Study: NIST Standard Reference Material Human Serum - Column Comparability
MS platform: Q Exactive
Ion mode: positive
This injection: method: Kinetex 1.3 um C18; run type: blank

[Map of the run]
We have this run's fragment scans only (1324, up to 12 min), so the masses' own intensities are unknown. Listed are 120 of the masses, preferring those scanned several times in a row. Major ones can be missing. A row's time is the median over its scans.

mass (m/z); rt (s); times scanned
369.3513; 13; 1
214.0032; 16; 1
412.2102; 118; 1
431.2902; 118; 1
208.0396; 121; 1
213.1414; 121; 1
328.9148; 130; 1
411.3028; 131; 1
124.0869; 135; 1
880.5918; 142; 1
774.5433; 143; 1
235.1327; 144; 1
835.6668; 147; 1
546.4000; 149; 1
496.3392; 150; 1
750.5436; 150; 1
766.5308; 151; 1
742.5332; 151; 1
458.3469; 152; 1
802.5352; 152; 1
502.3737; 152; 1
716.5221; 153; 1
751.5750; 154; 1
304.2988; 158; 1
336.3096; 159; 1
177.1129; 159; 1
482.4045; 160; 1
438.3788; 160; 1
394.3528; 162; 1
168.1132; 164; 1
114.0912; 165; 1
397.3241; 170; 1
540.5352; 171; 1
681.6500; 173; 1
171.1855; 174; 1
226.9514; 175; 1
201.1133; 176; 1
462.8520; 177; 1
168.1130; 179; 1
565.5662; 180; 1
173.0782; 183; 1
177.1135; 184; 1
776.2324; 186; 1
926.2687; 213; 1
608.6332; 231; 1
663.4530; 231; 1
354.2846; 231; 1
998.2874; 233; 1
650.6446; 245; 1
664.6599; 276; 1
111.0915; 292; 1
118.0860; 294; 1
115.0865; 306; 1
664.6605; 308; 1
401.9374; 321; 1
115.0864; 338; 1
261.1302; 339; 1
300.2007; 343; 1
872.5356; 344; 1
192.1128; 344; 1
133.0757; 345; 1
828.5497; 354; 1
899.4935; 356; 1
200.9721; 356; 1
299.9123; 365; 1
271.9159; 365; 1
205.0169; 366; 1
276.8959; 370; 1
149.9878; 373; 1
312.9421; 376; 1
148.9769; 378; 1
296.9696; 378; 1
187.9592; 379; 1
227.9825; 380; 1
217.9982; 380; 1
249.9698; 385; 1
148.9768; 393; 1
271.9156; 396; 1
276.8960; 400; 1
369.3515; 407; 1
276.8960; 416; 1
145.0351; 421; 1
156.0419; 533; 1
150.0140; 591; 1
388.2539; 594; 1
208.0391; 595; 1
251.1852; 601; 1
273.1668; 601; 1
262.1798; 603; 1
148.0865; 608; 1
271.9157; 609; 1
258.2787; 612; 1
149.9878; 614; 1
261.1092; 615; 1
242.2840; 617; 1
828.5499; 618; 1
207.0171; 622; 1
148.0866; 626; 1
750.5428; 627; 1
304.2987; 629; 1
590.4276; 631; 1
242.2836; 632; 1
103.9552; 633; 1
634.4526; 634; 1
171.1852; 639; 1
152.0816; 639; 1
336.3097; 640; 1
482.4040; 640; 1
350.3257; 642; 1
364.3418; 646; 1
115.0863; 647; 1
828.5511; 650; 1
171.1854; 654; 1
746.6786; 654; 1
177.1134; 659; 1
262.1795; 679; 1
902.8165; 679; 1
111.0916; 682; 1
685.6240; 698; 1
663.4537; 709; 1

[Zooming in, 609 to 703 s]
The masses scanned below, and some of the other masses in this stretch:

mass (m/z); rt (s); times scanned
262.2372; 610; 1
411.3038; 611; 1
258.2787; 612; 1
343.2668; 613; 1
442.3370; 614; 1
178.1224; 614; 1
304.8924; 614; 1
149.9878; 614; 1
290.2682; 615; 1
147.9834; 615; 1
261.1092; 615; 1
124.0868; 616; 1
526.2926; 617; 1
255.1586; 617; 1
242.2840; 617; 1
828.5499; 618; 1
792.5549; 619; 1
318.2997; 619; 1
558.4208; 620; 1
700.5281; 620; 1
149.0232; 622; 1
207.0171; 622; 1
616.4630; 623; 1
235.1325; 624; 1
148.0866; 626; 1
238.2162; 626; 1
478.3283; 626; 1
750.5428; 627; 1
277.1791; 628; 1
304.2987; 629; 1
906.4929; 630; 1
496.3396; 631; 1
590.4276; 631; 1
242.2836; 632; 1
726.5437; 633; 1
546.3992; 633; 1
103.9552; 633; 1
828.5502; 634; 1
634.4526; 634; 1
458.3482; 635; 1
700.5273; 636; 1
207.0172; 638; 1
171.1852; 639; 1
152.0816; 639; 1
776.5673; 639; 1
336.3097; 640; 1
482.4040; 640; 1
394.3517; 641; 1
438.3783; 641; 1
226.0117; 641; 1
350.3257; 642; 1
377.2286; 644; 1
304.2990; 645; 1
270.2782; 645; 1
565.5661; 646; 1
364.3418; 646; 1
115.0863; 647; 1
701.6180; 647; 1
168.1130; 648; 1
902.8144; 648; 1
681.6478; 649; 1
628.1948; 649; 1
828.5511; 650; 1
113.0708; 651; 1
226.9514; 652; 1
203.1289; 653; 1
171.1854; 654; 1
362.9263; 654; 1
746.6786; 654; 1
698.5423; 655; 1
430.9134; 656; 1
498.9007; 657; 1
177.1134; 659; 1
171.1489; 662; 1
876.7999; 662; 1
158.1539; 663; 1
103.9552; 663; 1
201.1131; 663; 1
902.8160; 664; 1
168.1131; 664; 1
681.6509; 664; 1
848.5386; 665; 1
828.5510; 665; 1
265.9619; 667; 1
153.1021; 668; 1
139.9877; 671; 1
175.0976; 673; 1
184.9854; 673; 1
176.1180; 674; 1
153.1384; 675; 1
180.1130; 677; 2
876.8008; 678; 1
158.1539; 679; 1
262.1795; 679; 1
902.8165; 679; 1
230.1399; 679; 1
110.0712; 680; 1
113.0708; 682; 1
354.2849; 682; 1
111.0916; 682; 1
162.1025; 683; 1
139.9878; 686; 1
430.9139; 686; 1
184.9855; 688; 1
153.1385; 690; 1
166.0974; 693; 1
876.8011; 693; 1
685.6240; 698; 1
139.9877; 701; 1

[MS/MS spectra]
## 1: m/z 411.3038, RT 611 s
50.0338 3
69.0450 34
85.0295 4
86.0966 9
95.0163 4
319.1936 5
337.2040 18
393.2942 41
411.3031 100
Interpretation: Mass differences fit H2O to 393.2942. No formula scored well. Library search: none.

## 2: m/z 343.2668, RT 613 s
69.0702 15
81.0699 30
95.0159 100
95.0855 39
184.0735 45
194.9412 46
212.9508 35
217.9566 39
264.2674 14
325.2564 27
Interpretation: Mass differences fit H2O to 325.2564. No formula scored well. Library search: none.

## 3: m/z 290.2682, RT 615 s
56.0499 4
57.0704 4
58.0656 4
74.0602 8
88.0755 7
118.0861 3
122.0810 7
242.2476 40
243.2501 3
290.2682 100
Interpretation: Tentatively N,N-bis(2-hydroxyethyl)dodecan-1-amine oxide, CCCCCCCCCCCC[N+]([O-])(CCO)CCO or a related isomer (C16H35NO3, [M+H]+). Likely class: Organonitrogen compounds.
Ranked candidates for C16H35NO3 [M+H]+:
  N,N-bis(2-hydroxyethyl)dodecan-1-amine oxide, CCCCCCCCCCCC[N+]([O-])(CCO)CCO (0.31)
  something else (0.69)
Peak assignments:
  290.2682 C16H36NO3+ precursor
  242.2476 C15H32NO+ loss of CH4O2
  122.0810 C4H12NO3+ loss of C12H24
  118.0861 C5H12NO2+ loss of C11H24O
  88.0755 C4H10NO+
  74.0602 C3H8NO+
  58.0656 C3H8N+
  57.0704 C4H9+
  56.0499 C3H6N+

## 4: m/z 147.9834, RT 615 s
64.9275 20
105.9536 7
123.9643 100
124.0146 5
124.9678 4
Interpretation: Reads as inorganic or metal-containing ion.

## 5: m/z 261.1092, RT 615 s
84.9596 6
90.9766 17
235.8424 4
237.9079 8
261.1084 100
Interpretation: Best ion formula, uncertain: C13H18NaO4+. The call may need more than this one scan.

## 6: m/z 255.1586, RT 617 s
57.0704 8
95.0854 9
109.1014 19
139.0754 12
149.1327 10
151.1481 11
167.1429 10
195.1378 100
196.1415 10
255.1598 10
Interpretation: Likely formula C14H22O4 ([M+H]+, ion C14H23O4+).
Peak assignments:
  255.1598 C14H23O4+ precursor
  195.1378 C12H19O2+ loss of C2H4O2
  167.1429 C11H19O+ loss of C3H4O3
  151.1481 C11H19+ loss of C3H4O4
  149.1327 C11H17+ loss of C3H6O4
  139.0754 C8H11O2+ loss of C6H12O2
  109.1014 C8H13+ loss of C6H10O4
  95.0854 C7H11+ loss of C7H12O4
  57.0704 C4H9+ loss of C10H14O4

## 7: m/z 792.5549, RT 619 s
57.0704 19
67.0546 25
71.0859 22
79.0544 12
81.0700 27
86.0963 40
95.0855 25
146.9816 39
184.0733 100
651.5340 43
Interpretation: Best ion formula, uncertain: C45H79NO8P+.
Peak assignments:
  651.5340 C43H71O4+ loss of C2H8NO4P
  184.0733 C5H15NO4P+
  95.0855 C7H11+
  86.0963 C5H12N+
  81.0700 C6H9+
  79.0544 C6H7+
  71.0859 C5H11+
  67.0546 C5H7+
  57.0704 C4H9+

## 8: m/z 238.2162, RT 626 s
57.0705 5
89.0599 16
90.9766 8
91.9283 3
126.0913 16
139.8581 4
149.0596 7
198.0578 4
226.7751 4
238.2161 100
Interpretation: Best ion formula, uncertain: C15H28NO+.

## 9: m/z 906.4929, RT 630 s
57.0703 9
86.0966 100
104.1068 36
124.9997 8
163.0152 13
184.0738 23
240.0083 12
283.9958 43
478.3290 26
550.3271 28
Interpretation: No formula scored well. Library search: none.

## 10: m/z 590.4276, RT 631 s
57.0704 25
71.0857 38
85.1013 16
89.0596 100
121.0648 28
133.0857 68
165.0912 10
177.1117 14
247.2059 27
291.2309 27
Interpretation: Tentatively CCCCCCCCCc1ccc(OCCOCCOCCOCCOCCOCCOCCOCCO)cc1 or a related isomer (C31H56O9, [M+NH4]+).
Ranked candidates for C31H56O9 [M+NH4]+:
  CCCCCCCCCc1ccc(OCCOCCOCCOCCOCCOCCOCCOCCO)cc1 (0.30)
  CCCCCCC(C)(C)c1ccc(OCCOCCOCCOCCOCCOCCOCCOCCO)cc1 (0.07)
  CCC(C)CCC(CC)c1ccc(OCCOCCOCCOCCOCCOCCOCCOCCO)cc1 (0.03)
  something else (0.60)
Peak assignments:
  291.2309 C19H31O2+
  247.2059 C17H27O+
  165.0912 C10H13O2+
  121.0648 C8H9O+
  85.1013 C6H13+
  71.0857 C5H11+
  57.0704 C4H9+

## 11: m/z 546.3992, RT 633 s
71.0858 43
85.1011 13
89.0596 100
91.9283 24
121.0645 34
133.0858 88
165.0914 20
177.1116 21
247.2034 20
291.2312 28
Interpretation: Tentatively CCCCCCCCCc1ccc(OCCOCCOCCOCCOCCOCCOCCO)cc1 or a related isomer (C29H52O8, [M+NH4]+). Likely class: Phenol ethers.
Ranked candidates for C29H52O8 [M+NH4]+:
  CCCCCCCCCc1ccc(OCCOCCOCCOCCOCCOCCOCCO)cc1 (0.31)
  CCCCCCC(C)(C)c1ccc(OCCOCCOCCOCCOCCOCCOCCO)cc1 (0.06)
  CCC(C)CCC(CC)c1ccc(OCCOCCOCCOCCOCCOCCOCCO)cc1 (0.05)
  CC(C)CCCCCCc1ccc(OCCOCCOCCOCCOCCOCCOCCO)cc1 (0.03)
  something else (0.55)
Peak assignments:
  291.2312 C19H31O2+
  165.0914 C10H13O2+
  121.0645 C8H9O+
  85.1011 C6H13+
  71.0858 C5H11+

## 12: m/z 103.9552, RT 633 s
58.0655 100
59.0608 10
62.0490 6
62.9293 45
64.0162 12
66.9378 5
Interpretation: No formula scored well. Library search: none.

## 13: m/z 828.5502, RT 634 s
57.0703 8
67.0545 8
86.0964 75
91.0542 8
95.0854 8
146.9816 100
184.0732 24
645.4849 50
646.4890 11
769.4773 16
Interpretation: Likely formula C46H80NO8P ([M+Na]+, ion C46H80NNaO8P+). Likely class: Glycerophospholipids.
Peak assignments:
  769.4773 C43H71NaO8P+ loss of C3H9N
  146.9816 C2H5NaO4P+
  95.0854 C7H11+
  91.0542 C7H7+
  86.0964 C5H12N+
  67.0545 C5H7+
  57.0703 C4H9+

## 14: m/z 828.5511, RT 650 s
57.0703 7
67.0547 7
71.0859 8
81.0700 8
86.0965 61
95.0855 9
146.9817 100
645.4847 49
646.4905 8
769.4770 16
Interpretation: Likely formula C46H80NO8P ([M+Na]+, ion C46H80NNaO8P+). Likely class: Glycerophospholipids.
Peak assignments:
  769.4770 C43H71NaO8P+ loss of C3H9N
  146.9817 C2H5NaO4P+
  95.0855 C7H11+
  86.0965 C5H12N+
  81.0700 C6H9+
  71.0859 C5H11+
  67.0547 C5H7+
  57.0703 C4H9+

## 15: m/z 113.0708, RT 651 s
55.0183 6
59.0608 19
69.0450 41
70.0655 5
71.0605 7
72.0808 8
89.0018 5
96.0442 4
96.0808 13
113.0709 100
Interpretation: Likely formula C5H8N2O ([M+H]+, ion C5H9N2O+).
Peak assignments:
  113.0709 C5H9N2O+ precursor
  96.0442 C5H6NO+ loss of NH3
  71.0605 C3H7N2+ loss of C2H2O
  70.0655 C4H8N+ loss of HNCO
  69.0450 C3H5N2+ loss of C2H4O
  59.0608 C2H7N2+ loss of C3H2O
  55.0183 C3H3O+ loss of C2H6N2

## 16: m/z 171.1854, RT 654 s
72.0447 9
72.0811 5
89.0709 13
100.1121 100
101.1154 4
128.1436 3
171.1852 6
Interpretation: Likely formula C10H22N2 ([M+H]+, ion C10H23N2+).
Peak assignments:
  171.1852 C10H23N2+ precursor
  100.1121 C6H14N+ loss of C4H9N
  72.0811 C4H10N+ loss of C6H13N

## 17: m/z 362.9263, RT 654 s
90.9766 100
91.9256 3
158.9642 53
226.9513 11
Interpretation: Reads as salt cluster ion.

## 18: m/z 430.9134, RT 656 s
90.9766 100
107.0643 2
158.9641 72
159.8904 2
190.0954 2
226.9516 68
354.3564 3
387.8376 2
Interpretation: Reads as salt cluster ion.

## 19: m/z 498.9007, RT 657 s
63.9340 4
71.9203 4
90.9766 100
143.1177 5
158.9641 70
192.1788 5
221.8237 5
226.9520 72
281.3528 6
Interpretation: Reads as salt cluster ion.

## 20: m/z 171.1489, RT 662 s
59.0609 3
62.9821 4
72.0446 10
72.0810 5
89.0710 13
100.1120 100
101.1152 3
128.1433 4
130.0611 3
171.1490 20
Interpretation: Likely formula C9H18N2O ([M+H]+, ion C9H19N2O+).
Peak assignments:
  171.1490 C9H19N2O+ precursor
  100.1120 C6H14N+ loss of C3H5NO
  89.0710 C3H9N2O+ loss of C6H10
  72.0810 C4H10N+ loss of C5H9NO
  72.0446 C3H6NO+ loss of C6H13N

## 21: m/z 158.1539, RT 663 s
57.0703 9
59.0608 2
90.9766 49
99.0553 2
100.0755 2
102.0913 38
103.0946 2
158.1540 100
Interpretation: Likely formula C9H19NO ([M+H]+, ion C9H20NO+).

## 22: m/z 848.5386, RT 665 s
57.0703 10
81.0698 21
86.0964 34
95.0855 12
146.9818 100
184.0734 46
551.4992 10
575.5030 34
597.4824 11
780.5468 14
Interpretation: No formula scored well. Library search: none.

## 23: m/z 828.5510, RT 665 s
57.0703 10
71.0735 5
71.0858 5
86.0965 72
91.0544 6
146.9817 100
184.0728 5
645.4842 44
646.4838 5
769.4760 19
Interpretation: Likely formula C46H80NO8P ([M+Na]+, ion C46H80NNaO8P+). Likely class: Glycerophospholipids.
Peak assignments:
  769.4760 C43H71NaO8P+ loss of C3H9N
  146.9817 C2H5NaO4P+
  91.0544 C7H7+
  86.0965 C5H12N+
  71.0858 C5H11+
  57.0703 C4H9+

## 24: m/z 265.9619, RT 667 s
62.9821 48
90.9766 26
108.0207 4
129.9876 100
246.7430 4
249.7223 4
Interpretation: Reads as inorganic or metal-containing ion.

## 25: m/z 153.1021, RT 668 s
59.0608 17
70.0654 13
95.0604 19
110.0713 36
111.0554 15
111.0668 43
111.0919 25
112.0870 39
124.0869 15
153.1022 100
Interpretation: Best ion formula, uncertain: C8H13N2O+.

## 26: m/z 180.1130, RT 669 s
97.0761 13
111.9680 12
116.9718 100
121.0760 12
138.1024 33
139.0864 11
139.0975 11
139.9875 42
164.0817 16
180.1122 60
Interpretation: Likely formula C9H13N3O ([M+H]+, ion C9H14N3O+).

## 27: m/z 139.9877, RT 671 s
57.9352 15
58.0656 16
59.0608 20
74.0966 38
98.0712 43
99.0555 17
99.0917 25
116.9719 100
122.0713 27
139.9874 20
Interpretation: Reads as nickel adduct ion (NiC4H6N2+).

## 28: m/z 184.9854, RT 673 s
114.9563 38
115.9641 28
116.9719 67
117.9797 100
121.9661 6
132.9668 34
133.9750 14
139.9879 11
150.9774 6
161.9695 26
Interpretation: Reads as inorganic or metal-containing ion.

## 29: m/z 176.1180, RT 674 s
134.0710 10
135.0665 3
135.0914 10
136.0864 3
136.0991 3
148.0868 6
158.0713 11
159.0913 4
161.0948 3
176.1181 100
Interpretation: Ion formula C10H14N3+; adduct and structure open.
Peak assignments:
  176.1181 C10H14N3+ precursor
  161.0948 C9H11N3+•
  159.0913 C10H11N2+ loss of NH3
  148.0868 C8H10N3+ loss of C2H4
  136.0991 C8H12N2+•
  136.0864 C7H10N3+ loss of C3H4
  135.0914 C8H11N2+ loss of C2H3N
  134.0710 C7H8N3+ loss of C3H6

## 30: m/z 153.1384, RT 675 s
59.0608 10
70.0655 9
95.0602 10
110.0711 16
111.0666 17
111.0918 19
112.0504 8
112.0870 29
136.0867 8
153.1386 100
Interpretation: Ion formula C9H17N2+; adduct and structure open. This scan alone may not settle the call.

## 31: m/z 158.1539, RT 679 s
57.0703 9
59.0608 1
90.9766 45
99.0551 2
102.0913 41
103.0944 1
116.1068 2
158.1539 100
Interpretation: Likely formula C9H19NO ([M+H]+, ion C9H20NO+).
Peak assignments:
  158.1539 C9H20NO+ precursor
  116.1068 C6H14NO+ loss of C3H6
  102.0913 C5H12NO+ loss of C4H8
  57.0703 C4H9+ loss of C5H11NO

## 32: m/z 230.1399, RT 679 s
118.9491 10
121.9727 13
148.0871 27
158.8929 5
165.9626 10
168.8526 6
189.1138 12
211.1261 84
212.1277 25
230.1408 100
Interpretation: Best ion formula, uncertain: C12H16N5+. Another ion of the same compound would help confirm this.

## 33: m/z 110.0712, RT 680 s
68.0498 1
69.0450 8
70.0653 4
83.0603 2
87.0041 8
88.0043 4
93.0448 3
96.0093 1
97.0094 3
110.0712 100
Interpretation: Ion formula C5H8N3+; adduct and structure open.
Peak assignments:
  110.0712 C5H8N3+ precursor
  93.0448 C5H5N2+ loss of NH3
  83.0603 C4H7N2+ loss of HCN
  70.0653 C4H8N+ loss of CN2
  69.0450 C3H5N2+ loss of C2H3N
  68.0498 C4H6N+ loss of CH2N2

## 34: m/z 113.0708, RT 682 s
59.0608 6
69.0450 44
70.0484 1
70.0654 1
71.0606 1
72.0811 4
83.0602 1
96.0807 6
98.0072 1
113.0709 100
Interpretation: Tentatively OCCn1ccnc1 or a related isomer (C5H8N2O, [M+H]+). Likely class: Azoles.
Ranked candidates for C5H8N2O [M+H]+:
  OCCn1ccnc1 (0.34)
  something else (0.66)
Peak assignments:
  113.0709 C5H9N2O+ precursor
  69.0450 C3H5N2+ loss of C2H4O
  59.0608 C2H7N2+ loss of C3H2O

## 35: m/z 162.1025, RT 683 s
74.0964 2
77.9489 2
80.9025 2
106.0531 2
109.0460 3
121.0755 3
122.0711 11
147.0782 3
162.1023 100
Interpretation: Likely formula C9H11N3 ([M+H]+, ion C9H12N3+).
Ranked candidates for C9H11N3 [M+H]+:
  6-prop-1-en-2-yl-5,7-dihydropyrrolo[3,4-b]pyrazine, C=C(C)N1Cc2nccnc2C1 (0.27)
  2,2-dimethylbenzimidazol-4-amine, CC1(C)N=c2cccc(N)c2=N1 (0.09)
  N,6-dimethyl-N-prop-2-ynylpyrimidin-4-amine, C#CCN(C)c1cc(C)ncn1 (0.09)
  something else (0.55)
Peak assignments:
  162.1023 C9H12N3+ precursor
  147.0782 C8H9N3+•
  122.0711 C6H8N3+ loss of C3H4
  121.0755 C7H9N2+ loss of C2H3N
  106.0531 C6H6N2+•

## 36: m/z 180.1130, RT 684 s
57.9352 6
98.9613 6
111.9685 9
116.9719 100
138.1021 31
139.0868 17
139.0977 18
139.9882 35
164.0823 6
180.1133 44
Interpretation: Best ion formula, uncertain: C9H14N3O+. This scan alone may not settle the call.

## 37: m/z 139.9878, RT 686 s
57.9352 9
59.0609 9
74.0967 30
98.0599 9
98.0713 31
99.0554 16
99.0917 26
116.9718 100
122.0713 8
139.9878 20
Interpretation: Reads as nickel adduct ion (NiC4H6N2+).

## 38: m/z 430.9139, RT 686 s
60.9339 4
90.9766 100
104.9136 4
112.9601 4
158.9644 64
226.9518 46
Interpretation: Reads as salt cluster ion.

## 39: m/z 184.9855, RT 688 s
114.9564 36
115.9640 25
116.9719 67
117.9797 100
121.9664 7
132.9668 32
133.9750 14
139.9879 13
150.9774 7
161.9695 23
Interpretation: Reads as inorganic or metal-containing ion.

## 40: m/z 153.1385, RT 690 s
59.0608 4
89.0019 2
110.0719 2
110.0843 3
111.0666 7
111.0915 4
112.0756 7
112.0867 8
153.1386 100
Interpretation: Best ion formula, uncertain: C9H17N2+. Another ion of the same compound would help confirm this.

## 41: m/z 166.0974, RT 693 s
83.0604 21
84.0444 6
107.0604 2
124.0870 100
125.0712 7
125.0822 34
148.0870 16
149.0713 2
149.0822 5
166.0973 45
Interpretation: Likely formula C8H11N3O ([M+H]+, ion C8H12N3O+).
Ranked candidates for C8H11N3O [M+H]+:
  N-(2,5-dimethylpyrimidin-4-yl)acetamide, CC(=O)Nc1nc(C)ncc1C (in silico) (0.09)
  CC(=O)Nc1cnc(C)nc1C (in silico) (0.04)
  CC(=O)Nc1nc(C)cnc1C (in silico) (0.04)
  something else (0.83)
Peak assignments:
  166.0973 C8H12N3O+ precursor
  148.0870 C8H10N3+ loss of H2O
  125.0712 C6H9N2O+ loss of C2H3N
  124.0870 C6H10N3+ loss of C2H2O
  84.0444 C4H6NO+ loss of C4H6N2
  83.0604 C4H7N2+ loss of C4H5NO

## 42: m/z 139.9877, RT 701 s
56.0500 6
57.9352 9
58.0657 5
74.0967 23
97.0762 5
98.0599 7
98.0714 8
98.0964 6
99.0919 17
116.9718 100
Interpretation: Reads as nickel adduct ion (NiC4H6N2+).

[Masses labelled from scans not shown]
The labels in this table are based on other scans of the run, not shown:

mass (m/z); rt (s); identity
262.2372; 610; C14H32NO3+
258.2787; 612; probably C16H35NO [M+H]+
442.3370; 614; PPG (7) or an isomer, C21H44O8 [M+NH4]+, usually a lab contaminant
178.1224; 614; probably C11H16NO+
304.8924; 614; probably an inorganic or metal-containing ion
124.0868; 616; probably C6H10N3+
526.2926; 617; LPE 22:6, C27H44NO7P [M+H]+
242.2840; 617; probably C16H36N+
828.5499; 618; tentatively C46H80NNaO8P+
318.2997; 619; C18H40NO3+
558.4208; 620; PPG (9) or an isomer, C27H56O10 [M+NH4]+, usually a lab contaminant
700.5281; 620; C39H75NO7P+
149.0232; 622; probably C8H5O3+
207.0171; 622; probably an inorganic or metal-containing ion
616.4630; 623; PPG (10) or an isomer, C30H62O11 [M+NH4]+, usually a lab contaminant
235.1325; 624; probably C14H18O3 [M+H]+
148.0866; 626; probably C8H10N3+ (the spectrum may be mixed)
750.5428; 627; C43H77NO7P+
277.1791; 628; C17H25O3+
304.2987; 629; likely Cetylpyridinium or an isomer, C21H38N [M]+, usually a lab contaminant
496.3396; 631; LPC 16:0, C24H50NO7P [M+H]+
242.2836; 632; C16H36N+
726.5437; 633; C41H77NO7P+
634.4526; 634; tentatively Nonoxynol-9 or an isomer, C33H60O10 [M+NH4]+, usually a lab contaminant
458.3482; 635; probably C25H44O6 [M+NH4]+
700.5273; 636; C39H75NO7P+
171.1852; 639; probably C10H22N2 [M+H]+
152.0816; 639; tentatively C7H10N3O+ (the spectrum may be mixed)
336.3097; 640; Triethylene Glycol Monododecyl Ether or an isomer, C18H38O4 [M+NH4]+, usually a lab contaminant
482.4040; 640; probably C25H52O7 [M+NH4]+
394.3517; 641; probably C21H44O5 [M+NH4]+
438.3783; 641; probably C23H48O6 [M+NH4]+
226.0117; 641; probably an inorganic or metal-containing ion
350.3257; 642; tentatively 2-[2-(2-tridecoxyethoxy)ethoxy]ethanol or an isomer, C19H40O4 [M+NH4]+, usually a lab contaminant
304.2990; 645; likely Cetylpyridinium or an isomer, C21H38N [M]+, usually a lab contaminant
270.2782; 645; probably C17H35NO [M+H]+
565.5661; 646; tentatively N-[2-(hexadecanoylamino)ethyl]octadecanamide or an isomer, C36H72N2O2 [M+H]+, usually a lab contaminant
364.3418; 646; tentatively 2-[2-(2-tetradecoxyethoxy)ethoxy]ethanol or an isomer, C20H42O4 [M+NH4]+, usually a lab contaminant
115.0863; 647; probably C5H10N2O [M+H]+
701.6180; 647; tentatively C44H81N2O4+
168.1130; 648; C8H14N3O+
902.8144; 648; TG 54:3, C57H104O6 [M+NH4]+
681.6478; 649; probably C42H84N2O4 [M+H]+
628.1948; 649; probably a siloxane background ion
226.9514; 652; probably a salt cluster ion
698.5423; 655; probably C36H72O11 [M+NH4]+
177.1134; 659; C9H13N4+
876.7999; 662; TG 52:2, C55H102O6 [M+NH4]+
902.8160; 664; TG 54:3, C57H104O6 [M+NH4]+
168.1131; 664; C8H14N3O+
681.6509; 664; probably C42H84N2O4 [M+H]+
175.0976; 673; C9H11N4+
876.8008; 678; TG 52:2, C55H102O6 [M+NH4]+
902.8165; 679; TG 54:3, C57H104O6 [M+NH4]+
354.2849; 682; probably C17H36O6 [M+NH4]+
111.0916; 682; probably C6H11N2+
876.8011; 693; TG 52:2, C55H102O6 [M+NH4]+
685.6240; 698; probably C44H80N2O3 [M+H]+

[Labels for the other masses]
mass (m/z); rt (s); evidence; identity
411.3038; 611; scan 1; unknown
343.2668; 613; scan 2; unknown
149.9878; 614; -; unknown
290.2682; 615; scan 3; tentatively N,N-bis(2-hydroxyethyl)dodecan-1-amine oxide or an isomer, C16H35NO3 [M+H]+, usually a lab contaminant
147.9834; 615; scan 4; probably an inorganic or metal-containing ion
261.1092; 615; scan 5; tentatively C13H18NaO4+
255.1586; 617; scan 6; probably C14H22O4 [M+H]+
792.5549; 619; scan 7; tentatively C45H79NO8P+
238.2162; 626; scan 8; tentatively C15H28NO+
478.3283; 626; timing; probably [M+H-H2O]+ of the molecule that gives 496.3396 (LPC 16:0)
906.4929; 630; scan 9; unknown
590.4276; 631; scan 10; tentatively CCCCCCCCCc1ccc(OCCOCCOCCOCCOCCOCCOCCOCCO)cc1 or an isomer, C31H56O9 [M+NH4]+, usually a lab contaminant
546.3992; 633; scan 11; tentatively CCCCCCCCCc1ccc(OCCOCCOCCOCCOCCOCCOCCO)cc1 or an isomer, C29H52O8 [M+NH4]+, usually a lab contaminant
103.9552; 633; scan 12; unknown
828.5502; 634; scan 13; probably C46H80NO8P [M+Na]+
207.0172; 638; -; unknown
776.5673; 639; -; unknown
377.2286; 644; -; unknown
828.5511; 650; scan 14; probably C46H80NO8P [M+Na]+
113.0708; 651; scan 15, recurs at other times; probably C5H8N2O [M+H]+ (perhaps background, or a peak's tail)
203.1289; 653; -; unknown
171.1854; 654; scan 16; probably C10H22N2 [M+H]+
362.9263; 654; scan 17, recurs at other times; probably a salt cluster ion (perhaps background, or a peak's tail)
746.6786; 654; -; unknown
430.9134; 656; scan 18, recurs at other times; probably a salt cluster ion (perhaps background, or a peak's tail)
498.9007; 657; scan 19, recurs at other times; probably a salt cluster ion (perhaps background, or a peak's tail)
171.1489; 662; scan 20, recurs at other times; probably C9H18N2O [M+H]+ (perhaps background, or a peak's tail)
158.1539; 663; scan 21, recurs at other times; probably C9H19NO [M+H]+ (perhaps background, or a peak's tail)
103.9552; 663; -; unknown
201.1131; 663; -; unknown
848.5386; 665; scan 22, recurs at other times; unknown (perhaps background, or a peak's tail)
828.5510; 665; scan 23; probably C46H80NO8P [M+Na]+
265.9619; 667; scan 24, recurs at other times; probably an inorganic or metal-containing ion (perhaps background, or a peak's tail)
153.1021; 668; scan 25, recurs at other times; tentatively C8H13N2O+ (perhaps background, or a peak's tail)
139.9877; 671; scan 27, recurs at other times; probably a nickel adduct ion (perhaps background, or a peak's tail)
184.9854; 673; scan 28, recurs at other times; probably an inorganic or metal-containing ion (perhaps background, or a peak's tail)
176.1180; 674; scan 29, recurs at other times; C10H14N3+ (perhaps background, or a peak's tail)
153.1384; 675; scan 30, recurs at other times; probably C9H17N2+ (perhaps background, or a peak's tail)
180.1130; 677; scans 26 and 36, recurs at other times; probably C9H13N3O [M+H]+ (perhaps background, or a peak's tail)
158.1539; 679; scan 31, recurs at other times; probably C9H19NO [M+H]+ (perhaps background, or a peak's tail)
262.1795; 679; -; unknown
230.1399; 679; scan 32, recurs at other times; tentatively C12H16N5+ (perhaps background, or a peak's tail)
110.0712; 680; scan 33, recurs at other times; C5H8N3+ (perhaps background, or a peak's tail)
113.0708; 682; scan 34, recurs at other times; tentatively OCCn1ccnc1 or an isomer, C5H8N2O [M+H]+ (perhaps background, or a peak's tail)
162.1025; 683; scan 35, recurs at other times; probably C9H11N3 [M+H]+ (perhaps background, or a peak's tail)
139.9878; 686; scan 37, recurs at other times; probably a nickel adduct ion (perhaps background, or a peak's tail)
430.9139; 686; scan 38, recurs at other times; probably a salt cluster ion (perhaps background, or a peak's tail)
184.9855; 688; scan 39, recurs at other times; probably an inorganic or metal-containing ion (perhaps background, or a peak's tail)
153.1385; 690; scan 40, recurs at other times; tentatively C9H17N2+ (perhaps background, or a peak's tail)
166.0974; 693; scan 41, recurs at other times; probably C8H11N3O [M+H]+ (perhaps background, or a peak's tail)
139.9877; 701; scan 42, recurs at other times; probably a nickel adduct ion (perhaps background, or a peak's tail)

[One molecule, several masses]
- At 631 s, 2 masses probably come from one molecule, LPC 16:0 (C24H50NO7P): 496.3396 [M+H]+ and 478.3283 [M+H-H2O]+.